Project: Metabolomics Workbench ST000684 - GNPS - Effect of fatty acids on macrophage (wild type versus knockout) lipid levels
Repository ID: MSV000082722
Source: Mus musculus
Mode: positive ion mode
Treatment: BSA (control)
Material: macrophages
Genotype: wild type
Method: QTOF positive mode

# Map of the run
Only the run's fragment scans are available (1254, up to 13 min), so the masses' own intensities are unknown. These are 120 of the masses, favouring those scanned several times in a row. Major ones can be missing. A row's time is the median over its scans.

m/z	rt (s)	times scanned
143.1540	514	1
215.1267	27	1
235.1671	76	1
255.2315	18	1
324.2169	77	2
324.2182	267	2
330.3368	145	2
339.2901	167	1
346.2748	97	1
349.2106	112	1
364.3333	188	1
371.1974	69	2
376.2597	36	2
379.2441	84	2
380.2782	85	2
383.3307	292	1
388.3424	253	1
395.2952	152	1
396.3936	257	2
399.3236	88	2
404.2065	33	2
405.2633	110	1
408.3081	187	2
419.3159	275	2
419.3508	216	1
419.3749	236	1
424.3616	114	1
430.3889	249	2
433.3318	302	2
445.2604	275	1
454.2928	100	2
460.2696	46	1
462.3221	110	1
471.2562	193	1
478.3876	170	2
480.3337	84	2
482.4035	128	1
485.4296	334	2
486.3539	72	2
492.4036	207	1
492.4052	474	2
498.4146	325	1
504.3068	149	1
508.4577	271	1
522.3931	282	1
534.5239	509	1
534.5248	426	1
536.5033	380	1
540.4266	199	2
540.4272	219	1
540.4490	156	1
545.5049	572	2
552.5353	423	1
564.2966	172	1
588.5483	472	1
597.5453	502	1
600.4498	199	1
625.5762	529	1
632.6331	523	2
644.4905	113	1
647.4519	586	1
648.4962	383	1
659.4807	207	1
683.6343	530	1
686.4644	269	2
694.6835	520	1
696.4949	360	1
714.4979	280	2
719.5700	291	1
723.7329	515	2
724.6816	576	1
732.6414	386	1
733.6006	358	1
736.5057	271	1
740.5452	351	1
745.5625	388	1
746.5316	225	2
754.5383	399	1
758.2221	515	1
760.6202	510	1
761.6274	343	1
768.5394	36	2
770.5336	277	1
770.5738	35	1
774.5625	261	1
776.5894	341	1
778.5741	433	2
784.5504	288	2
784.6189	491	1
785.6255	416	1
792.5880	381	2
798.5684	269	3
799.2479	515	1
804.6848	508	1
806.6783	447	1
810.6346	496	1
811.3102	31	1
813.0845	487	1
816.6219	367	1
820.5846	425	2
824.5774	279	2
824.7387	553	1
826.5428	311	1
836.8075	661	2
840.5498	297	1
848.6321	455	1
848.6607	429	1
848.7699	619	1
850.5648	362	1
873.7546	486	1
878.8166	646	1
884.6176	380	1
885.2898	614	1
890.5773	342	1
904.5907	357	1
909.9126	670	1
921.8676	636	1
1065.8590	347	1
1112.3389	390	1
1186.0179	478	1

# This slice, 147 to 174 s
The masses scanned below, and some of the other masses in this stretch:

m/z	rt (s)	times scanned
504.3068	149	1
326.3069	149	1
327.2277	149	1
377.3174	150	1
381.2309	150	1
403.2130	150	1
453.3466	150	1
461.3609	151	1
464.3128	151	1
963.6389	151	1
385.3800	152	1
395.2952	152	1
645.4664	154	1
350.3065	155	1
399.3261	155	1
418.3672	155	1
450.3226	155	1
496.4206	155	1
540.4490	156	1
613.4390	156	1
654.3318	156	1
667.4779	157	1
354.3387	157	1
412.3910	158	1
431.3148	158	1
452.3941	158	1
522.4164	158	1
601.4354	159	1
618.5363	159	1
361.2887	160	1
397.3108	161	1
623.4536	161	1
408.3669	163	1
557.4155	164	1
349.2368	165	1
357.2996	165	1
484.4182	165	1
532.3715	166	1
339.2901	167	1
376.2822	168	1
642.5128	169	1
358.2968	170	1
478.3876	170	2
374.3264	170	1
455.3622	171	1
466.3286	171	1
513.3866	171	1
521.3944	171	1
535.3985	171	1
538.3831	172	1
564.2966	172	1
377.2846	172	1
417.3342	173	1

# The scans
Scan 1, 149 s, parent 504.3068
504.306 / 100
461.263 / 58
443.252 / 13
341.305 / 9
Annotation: C23H48NO7P, seen as [M+Na]+: LPE 18:0. The spectrum gives chain length, not branching or attachment site.
Peaks: 341.305 C21H41O3+; 443.252 C21H41NaO6P+ (loss of C2H7NO); 461.263 C21H43NaO7P+ (loss of C2H5N); 504.306 C23H48NNaO7P+ (precursor)

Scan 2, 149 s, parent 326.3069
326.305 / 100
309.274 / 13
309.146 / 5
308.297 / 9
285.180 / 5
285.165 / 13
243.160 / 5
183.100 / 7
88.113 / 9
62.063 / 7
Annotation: Ion formula probably C20H40NO2+.

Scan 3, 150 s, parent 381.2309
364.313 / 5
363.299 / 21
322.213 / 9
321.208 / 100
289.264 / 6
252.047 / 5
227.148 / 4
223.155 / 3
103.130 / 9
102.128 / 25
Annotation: Losses from the precursor: C2H4O2 to 321.208. By mass alone: 102.128 C6H16N+.

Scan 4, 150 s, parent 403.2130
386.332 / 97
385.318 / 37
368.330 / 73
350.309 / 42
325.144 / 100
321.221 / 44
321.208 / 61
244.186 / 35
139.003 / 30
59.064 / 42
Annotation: Unknown.

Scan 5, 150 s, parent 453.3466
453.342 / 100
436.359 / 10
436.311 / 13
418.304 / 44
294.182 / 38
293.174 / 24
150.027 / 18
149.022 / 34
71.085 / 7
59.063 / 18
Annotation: By mass alone: 71.085 C5H11+.

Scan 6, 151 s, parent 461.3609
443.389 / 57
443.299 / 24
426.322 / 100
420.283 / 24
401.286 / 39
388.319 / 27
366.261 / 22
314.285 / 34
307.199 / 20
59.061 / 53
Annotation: Losses from the precursor: H2O + NH3 to 426.322. By mass alone: 59.061 C2H7N2+.

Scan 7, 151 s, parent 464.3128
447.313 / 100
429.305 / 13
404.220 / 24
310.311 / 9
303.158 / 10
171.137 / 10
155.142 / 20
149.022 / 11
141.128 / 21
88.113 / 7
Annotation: By mass alone: 88.113 C5H14N+.

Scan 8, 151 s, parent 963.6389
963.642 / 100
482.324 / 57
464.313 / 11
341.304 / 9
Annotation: Appears at about the same time as scan 1, and the two masses fit one molecule, C23H48NO7P, as [M+Na]+ there and [2M+H]+ here. The ion is then C46H97N2O14P2+.
Peaks: 341.304 C21H41O3+; 963.642 C46H97N2O14P2+ (precursor)

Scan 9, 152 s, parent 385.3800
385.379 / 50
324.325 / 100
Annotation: Ion formula probably C23H49N2O2+. Confidence 0.69.
Peaks: 324.325 C21H42NO+ (loss of C2H7NO); 385.379 C23H49N2O2+ (precursor)

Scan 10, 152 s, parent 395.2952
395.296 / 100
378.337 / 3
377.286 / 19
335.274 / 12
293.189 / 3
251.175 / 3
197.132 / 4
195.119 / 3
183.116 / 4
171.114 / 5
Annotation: The ion is C27H39O2+. Confidence 0.90.
Peaks: 183.116 C14H15+; 197.132 C15H17+; 293.189 C21H25O+; 335.274 C25H35+ (loss of C2H4O2); 377.286 C27H37O+ (loss of H2O); 395.296 C27H39O2+ (precursor)

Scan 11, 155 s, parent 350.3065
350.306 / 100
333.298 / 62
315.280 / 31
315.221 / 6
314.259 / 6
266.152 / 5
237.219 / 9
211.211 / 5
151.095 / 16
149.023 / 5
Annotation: No annotation.

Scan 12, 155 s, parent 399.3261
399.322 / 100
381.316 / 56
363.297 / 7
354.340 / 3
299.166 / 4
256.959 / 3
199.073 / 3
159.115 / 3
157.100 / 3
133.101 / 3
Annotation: Losses from the precursor: H2O to 381.316. Tentative formulas, best first: C27H43O2+, score 0.93. If C27H43O2+: assigned ions: 381.316 C27H41O+, 157.100 C12H13+, 133.101 C10H13+.

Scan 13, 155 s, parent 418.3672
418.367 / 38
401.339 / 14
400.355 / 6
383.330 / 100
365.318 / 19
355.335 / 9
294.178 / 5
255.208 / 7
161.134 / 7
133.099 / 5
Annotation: Ion C27H48NO2+, likely [M+NH4]+ of C27H44O2; structure open. Confidence 0.79.
Structure candidates for C27H44O2 [M+NH4]+, most likely first: 7% 3beta-hydroxy-5-cholesten-26-al, CC(C=O)CCCC(C)C1CCC2C3CC=C4CC(O)CCC4(C)C3CCC12C; 4% 24-oxocholesterol (LMST01010133), CC(C)C(=O)CCC(C)C1CCC2C3CC=C4CC(O)CCC4(C)C3CCC12C; 4% CC(C)CC=CC(C)C1CCC2C3CC(O)C4=CC(O)CCC4(C)C3CCC12C; 4% 22-ketocholesterol, CC(C)CCC(=O)C(C)C1CCC2C3CC=C4CC(O)CCC4(C)C3CCC12C; 81% not listed
Peaks: 355.335 C26H43+ (loss of CH5NO2); 365.318 C27H41+ (loss of 2 H2O + NH3); 383.330 C27H43O+ (loss of H2O + NH3); 400.355 C27H46NO+ (loss of H2O); 401.339 C27H45O2+ (loss of NH3); 418.367 C27H48NO2+ (precursor)

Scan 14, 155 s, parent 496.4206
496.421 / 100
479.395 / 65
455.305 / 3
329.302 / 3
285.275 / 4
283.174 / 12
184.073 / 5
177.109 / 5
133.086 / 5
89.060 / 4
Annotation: Tentatively 3,6,9,12,15,18-Hexaoxadotriacontan-1-ol, CCCCCCCCCCCCCCOCCOCCOCCOCCOCCOCCO or a related isomer (C26H54O7, [M+NH4]+). This scan alone may not settle the call. Confidence 0.62.
Peaks: 283.174 C12H27O7+; 479.395 C26H55O7+ (loss of NH3); 496.421 C26H58NO7+ (precursor)

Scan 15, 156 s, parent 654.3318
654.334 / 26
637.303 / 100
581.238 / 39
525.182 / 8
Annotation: [M+NH4]+ of C33H50O8P2; best candidate, uncertain: CC(C)(C)c1ccc(OP2(=O)OCC3(CO2)COP(=O)(Oc2ccc(C(C)(C)C)cc2C(C)(C)C)OC3)c(C(C)(C)C)c1. This scan alone may not settle the call. Confidence 0.58.
Structure candidates for C33H50O8P2 [M+NH4]+, most likely first: 58% CC(C)(C)c1ccc(OP2(=O)OCC3(CO2)COP(=O)(Oc2ccc(C(C)(C)C)cc2C(C)(C)C)OC3)c(C(C)(C)C)c1; 42% not listed
Peaks: 525.182 C25H35O8P2+; 581.238 C29H43O8P2+ (loss of C4H11N); 637.303 C33H51O8P2+ (loss of NH3); 654.334 C33H54NO8P2+ (precursor)

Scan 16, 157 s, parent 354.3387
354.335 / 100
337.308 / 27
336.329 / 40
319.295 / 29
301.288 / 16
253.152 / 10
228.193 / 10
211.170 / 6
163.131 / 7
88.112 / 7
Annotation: The ion is C22H44NO2+. This scan alone may not settle the call.

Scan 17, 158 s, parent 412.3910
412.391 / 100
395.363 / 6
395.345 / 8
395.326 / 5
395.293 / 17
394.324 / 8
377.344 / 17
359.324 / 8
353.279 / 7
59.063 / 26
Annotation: Losses from the precursor: NH3 to 395.363.

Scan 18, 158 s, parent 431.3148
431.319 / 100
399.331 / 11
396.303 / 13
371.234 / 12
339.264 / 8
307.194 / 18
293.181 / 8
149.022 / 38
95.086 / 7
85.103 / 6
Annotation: By mass alone: 95.086 C7H11+.

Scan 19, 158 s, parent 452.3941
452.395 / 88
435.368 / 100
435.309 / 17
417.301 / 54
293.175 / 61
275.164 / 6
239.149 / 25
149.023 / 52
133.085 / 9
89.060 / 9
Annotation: The ion is C24H54NO6+. This scan alone may not settle the call.

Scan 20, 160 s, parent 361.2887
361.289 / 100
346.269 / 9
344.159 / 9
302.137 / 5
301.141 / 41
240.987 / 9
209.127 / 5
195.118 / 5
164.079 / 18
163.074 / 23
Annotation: Ion formula probably C27H37+. May be an in-source fragment.

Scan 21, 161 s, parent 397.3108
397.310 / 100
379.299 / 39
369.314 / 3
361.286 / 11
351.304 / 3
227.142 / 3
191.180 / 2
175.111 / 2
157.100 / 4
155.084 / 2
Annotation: The ion is C27H41O2+. Confidence 1.00.
Peaks: 157.100 C12H13+; 175.111 C12H15O+; 191.180 C14H23+; 227.142 C16H19O+; 351.304 C26H39+ (loss of CH2O2); 369.314 C26H41O+ (loss of CO); 379.299 C27H39O+ (loss of H2O); 397.310 C27H41O2+ (precursor)

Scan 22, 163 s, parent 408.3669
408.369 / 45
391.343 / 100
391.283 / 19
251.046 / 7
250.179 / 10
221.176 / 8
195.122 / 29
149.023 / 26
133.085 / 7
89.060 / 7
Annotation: Tentatively 2-[2-[2-(2-tetradecoxyethoxy)ethoxy]ethoxy]ethanol, CCCCCCCCCCCCCCOCCOCCOCCOCCO or a related isomer (C22H46O5, [M+NH4]+). Confidence 0.61.
Peaks: 195.122 C8H19O5+; 221.176 C11H25O4+; 391.343 C22H47O5+ (loss of NH3); 408.369 C22H50NO5+ (precursor)

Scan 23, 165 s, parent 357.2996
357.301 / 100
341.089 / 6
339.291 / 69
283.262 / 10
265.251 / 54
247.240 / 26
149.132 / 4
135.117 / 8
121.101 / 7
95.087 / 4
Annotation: [M+H]+ of MG 18:1, C21H40O4. Confidence 0.96.
Peaks: 121.101 C9H13+; 135.117 C10H15+; 149.132 C11H17+; 247.240 C18H31+; 265.251 C18H33O+ (loss of C3H8O3); 283.262 C18H35O2+ (loss of C3H6O2); 339.291 C21H39O3+ (loss of H2O); 357.301 C21H41O4+ (precursor)

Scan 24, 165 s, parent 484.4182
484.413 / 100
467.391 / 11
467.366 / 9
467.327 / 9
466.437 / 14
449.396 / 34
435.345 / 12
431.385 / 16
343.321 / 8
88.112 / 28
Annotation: Losses from the precursor: NH3 to 467.391. By mass alone: 88.112 C5H14N+.

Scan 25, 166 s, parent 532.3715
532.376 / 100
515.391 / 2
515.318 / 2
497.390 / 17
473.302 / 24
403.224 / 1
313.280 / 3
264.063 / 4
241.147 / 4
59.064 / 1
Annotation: Ion formula probably C26H56NNaO6P+. This scan alone may not settle the call.

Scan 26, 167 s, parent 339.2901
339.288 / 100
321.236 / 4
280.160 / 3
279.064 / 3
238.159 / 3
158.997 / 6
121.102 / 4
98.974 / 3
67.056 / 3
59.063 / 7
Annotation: The ion is C21H39O3+. This scan alone may not settle the call.

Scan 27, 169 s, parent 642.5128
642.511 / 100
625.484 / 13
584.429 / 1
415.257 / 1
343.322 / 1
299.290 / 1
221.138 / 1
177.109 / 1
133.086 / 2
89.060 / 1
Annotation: Tentatively CCCCCCCCCCCCCCCOCCOCCOCCOCCOCCOCCOCCOCCOCCO or a related isomer (C33H68O10, [M+NH4]+). Confidence 0.59. Likely class: Organooxygen compounds.
Peaks: 89.060 C4H9O2+; 133.086 C6H13O3+; 221.138 C10H21O5+; 343.322 C21H43O3+; 625.484 C33H69O10+ (loss of NH3); 642.511 C33H72NO10+ (precursor)

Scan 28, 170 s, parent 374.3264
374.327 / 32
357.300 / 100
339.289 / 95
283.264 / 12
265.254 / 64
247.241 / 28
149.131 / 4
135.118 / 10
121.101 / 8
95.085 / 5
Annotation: Elutes with scan 23, and the two masses fit one molecule, C21H40O4, as [M+H]+ there and [M+NH4]+ here. [M+NH4]+ of MG 18:1, C21H40O4. Confidence 0.90.
Peaks: 95.085 C7H11+; 121.101 C9H13+; 135.118 C10H15+; 247.241 C18H31+; 265.254 C18H33O+; 283.264 C18H35O2+ (loss of C3H9NO2); 339.289 C21H39O3+ (loss of H2O + NH3); 357.300 C21H41O4+ (loss of NH3); 374.327 C21H44NO4+ (precursor)

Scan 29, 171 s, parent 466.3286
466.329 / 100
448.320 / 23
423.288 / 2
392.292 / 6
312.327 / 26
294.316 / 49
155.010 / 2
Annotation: Ion C23H49NO6P+, likely [M+H]+ of C23H48NO6P; structure open. Confidence 0.98.
Peaks: 294.316 C20H40N+; 312.327 C20H42NO+; 392.292 C20H43NO4P+ (loss of C3H6O2); 423.288 C21H44O6P+ (loss of C2H5N); 448.320 C23H47NO5P+ (loss of H2O); 466.329 C23H49NO6P+ (precursor)

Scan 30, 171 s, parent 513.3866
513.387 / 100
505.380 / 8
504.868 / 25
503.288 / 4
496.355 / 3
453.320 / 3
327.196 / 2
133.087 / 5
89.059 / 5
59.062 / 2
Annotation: By mass alone: 89.059 C4H9O2+. Often a marker: 89.059 (polyethylene glycol unit); isomers are possible.

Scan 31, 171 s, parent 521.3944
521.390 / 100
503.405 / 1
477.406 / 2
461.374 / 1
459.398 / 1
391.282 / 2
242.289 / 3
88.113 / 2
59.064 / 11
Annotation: Losses from the precursor: CO2 to 477.406. By mass alone: 88.113 C5H14N+.

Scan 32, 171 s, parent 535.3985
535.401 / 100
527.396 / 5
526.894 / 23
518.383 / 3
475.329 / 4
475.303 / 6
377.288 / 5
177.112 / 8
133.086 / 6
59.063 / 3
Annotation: By mass alone: 133.086 C6H13O3+. Often a marker: 133.086 (polyethylene glycol unit); isomers are possible.

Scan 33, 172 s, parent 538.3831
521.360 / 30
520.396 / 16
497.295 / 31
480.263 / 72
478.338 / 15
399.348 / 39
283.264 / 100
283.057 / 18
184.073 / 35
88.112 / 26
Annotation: By mass alone: 88.112 C5H14N+.

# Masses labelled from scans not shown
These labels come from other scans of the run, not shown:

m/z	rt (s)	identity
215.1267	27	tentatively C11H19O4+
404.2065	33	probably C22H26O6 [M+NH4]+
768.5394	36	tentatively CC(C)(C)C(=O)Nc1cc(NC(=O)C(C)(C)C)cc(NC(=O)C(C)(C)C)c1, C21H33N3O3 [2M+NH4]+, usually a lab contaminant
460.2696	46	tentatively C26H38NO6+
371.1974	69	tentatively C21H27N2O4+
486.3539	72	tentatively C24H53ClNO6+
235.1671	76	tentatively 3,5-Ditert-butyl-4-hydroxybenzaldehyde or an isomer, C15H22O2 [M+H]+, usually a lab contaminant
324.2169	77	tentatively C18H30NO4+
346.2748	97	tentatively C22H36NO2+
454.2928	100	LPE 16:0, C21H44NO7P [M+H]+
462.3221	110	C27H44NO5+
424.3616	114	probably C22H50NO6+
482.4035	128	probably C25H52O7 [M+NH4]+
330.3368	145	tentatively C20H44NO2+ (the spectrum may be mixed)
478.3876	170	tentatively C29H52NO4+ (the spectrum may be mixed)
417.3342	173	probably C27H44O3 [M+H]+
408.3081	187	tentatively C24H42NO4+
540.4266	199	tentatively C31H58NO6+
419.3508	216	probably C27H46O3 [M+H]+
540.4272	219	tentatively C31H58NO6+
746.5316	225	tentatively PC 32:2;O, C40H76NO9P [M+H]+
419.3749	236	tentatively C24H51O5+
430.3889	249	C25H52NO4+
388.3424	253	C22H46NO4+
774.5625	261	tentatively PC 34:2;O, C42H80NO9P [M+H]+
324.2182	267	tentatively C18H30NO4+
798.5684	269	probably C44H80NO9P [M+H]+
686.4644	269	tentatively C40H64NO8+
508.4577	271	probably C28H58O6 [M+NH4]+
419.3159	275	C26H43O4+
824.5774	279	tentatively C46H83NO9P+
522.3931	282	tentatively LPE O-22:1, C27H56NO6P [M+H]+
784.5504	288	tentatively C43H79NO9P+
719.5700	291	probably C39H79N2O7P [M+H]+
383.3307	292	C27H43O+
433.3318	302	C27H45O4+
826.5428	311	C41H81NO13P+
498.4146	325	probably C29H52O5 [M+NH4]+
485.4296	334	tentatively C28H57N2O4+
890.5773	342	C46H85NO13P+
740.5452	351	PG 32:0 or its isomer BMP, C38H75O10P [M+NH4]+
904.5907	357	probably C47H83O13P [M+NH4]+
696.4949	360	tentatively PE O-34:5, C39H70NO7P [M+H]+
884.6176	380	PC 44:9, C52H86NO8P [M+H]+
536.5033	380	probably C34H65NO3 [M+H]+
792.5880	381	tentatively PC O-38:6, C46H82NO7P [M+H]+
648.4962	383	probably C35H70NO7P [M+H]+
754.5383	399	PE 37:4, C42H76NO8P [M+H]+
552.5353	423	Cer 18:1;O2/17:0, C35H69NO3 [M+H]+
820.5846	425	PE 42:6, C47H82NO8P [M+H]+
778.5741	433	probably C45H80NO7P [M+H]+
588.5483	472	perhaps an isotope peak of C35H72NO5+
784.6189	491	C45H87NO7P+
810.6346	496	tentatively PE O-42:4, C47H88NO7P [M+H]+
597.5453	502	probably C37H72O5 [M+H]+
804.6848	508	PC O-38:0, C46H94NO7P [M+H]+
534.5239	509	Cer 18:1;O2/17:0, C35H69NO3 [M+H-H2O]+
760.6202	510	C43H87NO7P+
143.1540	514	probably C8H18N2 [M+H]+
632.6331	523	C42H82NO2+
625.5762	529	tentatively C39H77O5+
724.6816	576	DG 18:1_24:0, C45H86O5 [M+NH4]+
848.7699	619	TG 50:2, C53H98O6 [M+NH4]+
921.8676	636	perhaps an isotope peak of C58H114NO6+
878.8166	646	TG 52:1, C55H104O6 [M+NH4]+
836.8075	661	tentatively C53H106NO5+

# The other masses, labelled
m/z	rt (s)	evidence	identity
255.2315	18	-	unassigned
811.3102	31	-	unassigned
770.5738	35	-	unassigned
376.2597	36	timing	probably [M+H]+ of the molecule that gives 768.5394 (C21H33N3O3), usually a lab contaminant
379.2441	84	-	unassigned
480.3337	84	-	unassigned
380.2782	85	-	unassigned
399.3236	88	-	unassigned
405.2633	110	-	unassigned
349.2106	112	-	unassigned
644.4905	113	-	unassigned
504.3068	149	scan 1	putatively LPE 18:0, C23H48NO7P [M+Na]+
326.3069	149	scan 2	tentatively C20H40NO2+
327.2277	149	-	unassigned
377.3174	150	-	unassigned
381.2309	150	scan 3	unassigned
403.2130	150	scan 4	unassigned
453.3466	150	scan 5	unassigned
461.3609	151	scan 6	unassigned
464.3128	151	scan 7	unassigned
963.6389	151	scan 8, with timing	probably [2M+H]+ of the molecule that gives 504.3068 (putatively LPE 18:0)
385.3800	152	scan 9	tentatively C23H49N2O2+
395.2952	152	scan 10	C27H39O2+
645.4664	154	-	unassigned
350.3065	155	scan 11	unassigned
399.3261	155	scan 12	unassigned
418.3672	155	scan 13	probably C27H44O2 [M+NH4]+
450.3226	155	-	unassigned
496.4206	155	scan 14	tentatively 3,6,9,12,15,18-Hexaoxadotriacontan-1-ol or an isomer, C26H54O7 [M+NH4]+, usually a lab contaminant
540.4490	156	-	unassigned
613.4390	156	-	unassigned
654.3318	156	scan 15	tentatively CC(C)(C)c1ccc(OP2(=O)OCC3(CO2)COP(=O)(Oc2ccc(C(C)(C)C)cc2C(C)(C)C)OC3)c(C(C)(C)C)c1, C33H50O8P2 [M+NH4]+, usually a lab contaminant
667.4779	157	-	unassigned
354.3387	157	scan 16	probably C22H44NO2+
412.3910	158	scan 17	unassigned
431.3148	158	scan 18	unassigned
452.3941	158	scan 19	probably C24H54NO6+
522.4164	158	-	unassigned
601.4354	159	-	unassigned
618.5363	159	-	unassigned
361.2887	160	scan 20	tentatively C27H37+
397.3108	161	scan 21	C27H41O2+
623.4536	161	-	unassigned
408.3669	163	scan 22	tentatively 2-[2-[2-(2-tetradecoxyethoxy)ethoxy]ethoxy]ethanol or an isomer, C22H46O5 [M+NH4]+, usually a lab contaminant
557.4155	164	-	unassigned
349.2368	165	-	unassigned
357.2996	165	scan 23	MG 18:1, C21H40O4 [M+H]+
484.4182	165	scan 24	unassigned
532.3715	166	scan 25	tentatively C26H56NNaO6P+
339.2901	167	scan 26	probably C21H39O3+
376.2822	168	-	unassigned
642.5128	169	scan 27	tentatively CCCCCCCCCCCCCCCOCCOCCOCCOCCOCCOCCOCCOCCOCCO or an isomer, C33H68O10 [M+NH4]+, usually a lab contaminant
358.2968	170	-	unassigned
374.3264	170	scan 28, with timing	probably [M+NH4]+ of the molecule that gives 357.2996 (MG 18:1)
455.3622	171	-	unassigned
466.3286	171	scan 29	probably C23H48NO6P [M+H]+
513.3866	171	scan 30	unassigned
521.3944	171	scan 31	unassigned
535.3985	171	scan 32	unassigned
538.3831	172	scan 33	unassigned
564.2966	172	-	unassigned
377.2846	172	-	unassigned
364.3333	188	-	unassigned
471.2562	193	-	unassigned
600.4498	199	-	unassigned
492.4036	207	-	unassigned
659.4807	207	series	likely an ethoxylated polymer, one of a series with steps of C2H4O
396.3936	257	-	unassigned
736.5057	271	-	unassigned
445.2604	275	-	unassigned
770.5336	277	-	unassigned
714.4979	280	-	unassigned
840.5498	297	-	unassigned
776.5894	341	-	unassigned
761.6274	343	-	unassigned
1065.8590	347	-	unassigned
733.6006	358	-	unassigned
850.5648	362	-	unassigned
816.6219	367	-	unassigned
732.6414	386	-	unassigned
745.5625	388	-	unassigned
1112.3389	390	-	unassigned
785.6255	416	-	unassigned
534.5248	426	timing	probably [M+H-H2O]+ of the molecule that gives 552.5353 (Cer 18:1;O2/17:0)
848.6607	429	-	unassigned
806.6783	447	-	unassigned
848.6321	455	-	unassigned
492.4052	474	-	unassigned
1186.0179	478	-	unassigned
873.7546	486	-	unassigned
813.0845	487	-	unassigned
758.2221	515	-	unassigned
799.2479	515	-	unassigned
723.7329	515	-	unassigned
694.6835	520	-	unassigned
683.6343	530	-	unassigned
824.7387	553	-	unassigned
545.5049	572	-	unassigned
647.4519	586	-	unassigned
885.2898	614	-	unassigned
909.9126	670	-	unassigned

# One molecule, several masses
- At 36 s, 2 masses probably come from one molecule, tentatively CC(C)(C)C(=O)Nc1cc(NC(=O)C(C)(C)C)cc(NC(=O)C(C)(C)C)c1 (C21H33N3O3), usually a lab contaminant: 768.5394 [2M+NH4]+ and 376.2597 [M+H]+.
- At 149 s, 2 masses probably come from one molecule, putatively LPE 18:0 (C23H48NO7P): 504.3068 [M+Na]+ and 963.6389 [2M+H]+.
- At 165 s, 2 masses probably come from one molecule, MG 18:1 (C21H40O4): 357.2996 [M+H]+ and 374.3264 [M+NH4]+.
- At 423 s, 2 masses probably come from one molecule, Cer 18:1;O2/17:0 (C35H69NO3): 552.5353 [M+H]+ and 534.5248 [M+H-H2O]+.